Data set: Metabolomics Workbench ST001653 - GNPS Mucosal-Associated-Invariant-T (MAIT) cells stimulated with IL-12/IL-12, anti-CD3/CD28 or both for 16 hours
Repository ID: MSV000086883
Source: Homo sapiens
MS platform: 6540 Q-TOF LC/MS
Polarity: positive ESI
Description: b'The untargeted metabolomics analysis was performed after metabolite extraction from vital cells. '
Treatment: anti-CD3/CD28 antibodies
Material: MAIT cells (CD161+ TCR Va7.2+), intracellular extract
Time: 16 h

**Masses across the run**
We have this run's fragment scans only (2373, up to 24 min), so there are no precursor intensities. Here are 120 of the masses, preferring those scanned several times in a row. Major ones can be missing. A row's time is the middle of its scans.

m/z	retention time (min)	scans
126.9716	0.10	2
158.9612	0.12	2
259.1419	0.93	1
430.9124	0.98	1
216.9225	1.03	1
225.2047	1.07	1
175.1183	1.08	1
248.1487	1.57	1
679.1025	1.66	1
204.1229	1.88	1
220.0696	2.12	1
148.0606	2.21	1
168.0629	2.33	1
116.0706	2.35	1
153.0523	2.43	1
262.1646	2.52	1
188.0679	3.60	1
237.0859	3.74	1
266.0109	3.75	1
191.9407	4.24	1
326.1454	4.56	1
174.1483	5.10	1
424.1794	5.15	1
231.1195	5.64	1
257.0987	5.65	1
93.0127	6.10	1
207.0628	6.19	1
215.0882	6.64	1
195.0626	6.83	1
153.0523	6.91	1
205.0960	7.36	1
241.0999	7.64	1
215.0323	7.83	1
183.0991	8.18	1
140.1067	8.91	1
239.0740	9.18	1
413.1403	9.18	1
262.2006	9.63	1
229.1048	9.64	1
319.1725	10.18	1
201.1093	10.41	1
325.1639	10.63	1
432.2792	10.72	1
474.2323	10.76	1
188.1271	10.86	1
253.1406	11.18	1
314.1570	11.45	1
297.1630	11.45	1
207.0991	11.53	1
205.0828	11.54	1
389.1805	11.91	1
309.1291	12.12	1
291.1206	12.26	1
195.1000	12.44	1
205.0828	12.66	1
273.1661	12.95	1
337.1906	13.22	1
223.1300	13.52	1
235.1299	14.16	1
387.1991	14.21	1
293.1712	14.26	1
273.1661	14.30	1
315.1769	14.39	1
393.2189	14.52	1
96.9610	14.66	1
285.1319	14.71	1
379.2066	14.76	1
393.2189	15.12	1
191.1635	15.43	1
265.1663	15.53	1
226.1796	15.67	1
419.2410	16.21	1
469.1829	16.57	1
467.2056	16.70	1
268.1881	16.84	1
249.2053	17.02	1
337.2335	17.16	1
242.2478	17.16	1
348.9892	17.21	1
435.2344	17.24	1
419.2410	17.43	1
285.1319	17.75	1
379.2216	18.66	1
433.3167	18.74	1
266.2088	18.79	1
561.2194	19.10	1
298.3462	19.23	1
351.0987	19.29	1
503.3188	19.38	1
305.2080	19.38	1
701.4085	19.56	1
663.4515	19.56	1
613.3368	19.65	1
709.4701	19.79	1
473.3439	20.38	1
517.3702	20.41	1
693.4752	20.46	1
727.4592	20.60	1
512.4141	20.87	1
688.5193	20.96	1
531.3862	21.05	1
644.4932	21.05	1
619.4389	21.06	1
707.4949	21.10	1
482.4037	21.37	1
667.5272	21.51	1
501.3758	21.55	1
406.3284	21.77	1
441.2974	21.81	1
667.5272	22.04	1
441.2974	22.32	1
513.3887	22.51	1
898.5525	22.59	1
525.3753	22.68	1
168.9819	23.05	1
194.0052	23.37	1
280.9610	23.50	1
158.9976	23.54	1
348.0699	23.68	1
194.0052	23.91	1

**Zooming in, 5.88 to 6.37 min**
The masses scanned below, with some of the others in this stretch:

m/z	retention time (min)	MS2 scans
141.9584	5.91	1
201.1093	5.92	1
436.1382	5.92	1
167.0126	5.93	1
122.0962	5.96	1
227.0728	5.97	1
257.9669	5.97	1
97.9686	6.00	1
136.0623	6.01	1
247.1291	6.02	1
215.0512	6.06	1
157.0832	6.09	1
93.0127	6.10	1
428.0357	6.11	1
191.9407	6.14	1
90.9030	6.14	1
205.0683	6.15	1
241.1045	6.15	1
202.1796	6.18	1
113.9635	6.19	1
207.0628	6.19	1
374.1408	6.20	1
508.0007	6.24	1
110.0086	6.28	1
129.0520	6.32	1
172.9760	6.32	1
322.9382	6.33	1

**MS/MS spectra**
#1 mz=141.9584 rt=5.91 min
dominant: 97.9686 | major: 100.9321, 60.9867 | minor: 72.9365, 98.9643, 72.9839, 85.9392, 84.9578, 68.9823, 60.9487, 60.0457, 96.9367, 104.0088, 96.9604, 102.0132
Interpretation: Reads as inorganic or metal-containing ion.

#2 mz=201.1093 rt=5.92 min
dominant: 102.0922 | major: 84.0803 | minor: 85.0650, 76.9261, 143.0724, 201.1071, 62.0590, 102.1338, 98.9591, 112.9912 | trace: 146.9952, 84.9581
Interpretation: Fragments with one fitting formula: 84.0803 C5H10N+, 62.0590 C2H8NO+. No formula scored well. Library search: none.

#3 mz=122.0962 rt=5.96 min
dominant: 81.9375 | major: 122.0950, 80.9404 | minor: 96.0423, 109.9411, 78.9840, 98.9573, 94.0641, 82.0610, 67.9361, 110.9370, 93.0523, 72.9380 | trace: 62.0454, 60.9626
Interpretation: Likely formula C8H11N ([M+H]+, ion C8H12N+). Some main peaks are unassigned, so the spectrum may be mixed.

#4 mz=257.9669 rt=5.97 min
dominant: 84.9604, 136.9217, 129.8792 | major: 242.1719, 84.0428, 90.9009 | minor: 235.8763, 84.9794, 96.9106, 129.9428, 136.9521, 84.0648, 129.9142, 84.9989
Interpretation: Reads as inorganic or metal-containing ion.

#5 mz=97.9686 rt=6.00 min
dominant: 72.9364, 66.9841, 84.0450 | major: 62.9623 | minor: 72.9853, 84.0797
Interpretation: Reads as inorganic or metal-containing ion.

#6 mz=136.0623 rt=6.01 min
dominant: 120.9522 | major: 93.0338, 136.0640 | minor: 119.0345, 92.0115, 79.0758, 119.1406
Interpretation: Ion formula probably C5H6N5+. This scan alone may not settle the call. Some main peaks are unassigned, so the spectrum may be mixed.

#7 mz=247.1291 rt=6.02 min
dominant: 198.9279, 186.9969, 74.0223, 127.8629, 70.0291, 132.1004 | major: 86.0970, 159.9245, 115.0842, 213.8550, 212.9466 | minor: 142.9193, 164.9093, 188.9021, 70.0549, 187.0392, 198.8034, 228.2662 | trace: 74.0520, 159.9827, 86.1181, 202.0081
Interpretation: Ion formula probably C10H19N2O5+. The call may need more than this one scan. Some main peaks are unassigned, so the spectrum may be mixed.

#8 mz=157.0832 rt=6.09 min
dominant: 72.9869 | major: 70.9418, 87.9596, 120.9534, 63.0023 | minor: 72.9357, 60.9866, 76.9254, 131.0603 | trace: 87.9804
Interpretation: Reads as inorganic or metal-containing ion. This scan alone may not settle the call.

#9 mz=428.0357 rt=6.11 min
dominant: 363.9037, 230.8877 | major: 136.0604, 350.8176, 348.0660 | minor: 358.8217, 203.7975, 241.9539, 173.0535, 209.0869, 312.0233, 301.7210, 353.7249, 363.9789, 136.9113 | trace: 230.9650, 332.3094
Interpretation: Ion formula probably C10H16N5O10P2+. Some main peaks are unassigned, so the spectrum may be mixed.

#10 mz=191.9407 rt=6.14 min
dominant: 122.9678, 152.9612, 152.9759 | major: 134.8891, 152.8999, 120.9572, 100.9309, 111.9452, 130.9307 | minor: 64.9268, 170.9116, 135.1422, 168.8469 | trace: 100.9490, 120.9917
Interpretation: Reads as inorganic or metal-containing ion.

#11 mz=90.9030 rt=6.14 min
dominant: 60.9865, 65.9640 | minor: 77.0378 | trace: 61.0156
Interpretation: Reads as inorganic or metal-containing ion.

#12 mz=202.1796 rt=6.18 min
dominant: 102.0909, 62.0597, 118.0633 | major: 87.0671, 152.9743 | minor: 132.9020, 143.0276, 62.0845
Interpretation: [M+H]+ of C11H23NO2, probably 4-Hydroxy-1-(2-hydroxyethyl)-2,2,6,6-tetramethylpiperidine, CC1(C)CC(O)CC(C)(C)N1CCO.
Structure candidates for C11H23NO2 [M+H]+, most likely first:
  0.83 4-Hydroxy-1-(2-hydroxyethyl)-2,2,6,6-tetramethylpiperidine, CC1(C)CC(O)CC(C)(C)N1CCO
  0.17 not listed
Peak formulas, by exact mass:
  102.0909 C5H12NO+ (loss of C6H12O)
  62.0597 C2H8NO+ (loss of C9H16O)

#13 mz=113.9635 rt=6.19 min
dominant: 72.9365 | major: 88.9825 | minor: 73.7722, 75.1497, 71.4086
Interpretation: Reads as inorganic or metal-containing ion. This scan alone may not settle the call.

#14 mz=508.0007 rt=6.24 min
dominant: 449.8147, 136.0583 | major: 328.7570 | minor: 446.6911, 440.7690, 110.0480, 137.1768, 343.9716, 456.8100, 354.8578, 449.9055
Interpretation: Reads as inorganic or metal-containing ion.

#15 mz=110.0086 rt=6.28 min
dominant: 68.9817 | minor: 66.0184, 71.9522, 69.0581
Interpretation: Reads as inorganic or metal-containing ion.

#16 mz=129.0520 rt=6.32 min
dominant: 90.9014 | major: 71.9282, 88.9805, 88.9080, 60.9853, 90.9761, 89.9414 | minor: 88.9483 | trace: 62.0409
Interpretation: Reads as inorganic or metal-containing ion.

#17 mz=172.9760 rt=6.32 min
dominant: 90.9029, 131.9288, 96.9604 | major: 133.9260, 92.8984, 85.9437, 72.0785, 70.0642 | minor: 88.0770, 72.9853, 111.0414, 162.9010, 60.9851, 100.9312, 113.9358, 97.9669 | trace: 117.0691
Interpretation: Reads as inorganic or metal-containing ion.

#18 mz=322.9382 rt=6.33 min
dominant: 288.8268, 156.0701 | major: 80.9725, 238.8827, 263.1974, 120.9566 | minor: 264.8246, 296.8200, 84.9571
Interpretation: Reads as inorganic or metal-containing ion.

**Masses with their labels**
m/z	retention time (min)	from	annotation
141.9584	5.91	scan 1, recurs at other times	probably an inorganic or metal-containing ion (perhaps background, or a peak's tail)
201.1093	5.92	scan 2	unknown
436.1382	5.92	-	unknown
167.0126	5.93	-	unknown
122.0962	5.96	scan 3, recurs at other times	probably C8H11N [M+H]+ (the spectrum may be mixed) (perhaps background, or a peak's tail)
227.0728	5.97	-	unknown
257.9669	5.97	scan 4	probably an inorganic or metal-containing ion
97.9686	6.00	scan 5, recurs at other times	probably an inorganic or metal-containing ion (perhaps background, or a peak's tail)
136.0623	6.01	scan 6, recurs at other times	tentatively C5H6N5+ (the spectrum may be mixed) (perhaps background, or a peak's tail)
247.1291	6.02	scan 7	tentatively C10H19N2O5+ (the spectrum may be mixed)
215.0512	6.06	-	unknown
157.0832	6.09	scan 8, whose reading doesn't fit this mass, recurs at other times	unknown (perhaps background, or a peak's tail)
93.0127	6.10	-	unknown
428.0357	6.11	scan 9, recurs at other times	tentatively C10H16N5O10P2+ (the spectrum may be mixed) (perhaps background, or a peak's tail)
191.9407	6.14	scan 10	probably an inorganic or metal-containing ion
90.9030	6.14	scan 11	probably an inorganic or metal-containing ion
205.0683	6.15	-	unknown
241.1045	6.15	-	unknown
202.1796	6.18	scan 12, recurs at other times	likely 4-Hydroxy-1-(2-hydroxyethyl)-2,2,6,6-tetramethylpiperidine, C11H23NO2 [M+H]+, usually a lab contaminant (perhaps background, or a peak's tail)
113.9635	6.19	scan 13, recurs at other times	probably an inorganic or metal-containing ion (perhaps background, or a peak's tail)
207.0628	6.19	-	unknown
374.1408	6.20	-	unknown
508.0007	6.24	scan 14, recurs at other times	probably an inorganic or metal-containing ion (perhaps background, or a peak's tail)
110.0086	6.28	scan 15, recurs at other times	probably an inorganic or metal-containing ion (perhaps background, or a peak's tail)
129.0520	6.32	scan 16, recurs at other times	probably an inorganic or metal-containing ion (perhaps background, or a peak's tail)
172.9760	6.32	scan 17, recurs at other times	probably an inorganic or metal-containing ion (perhaps background, or a peak's tail)
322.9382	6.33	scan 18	probably an inorganic or metal-containing ion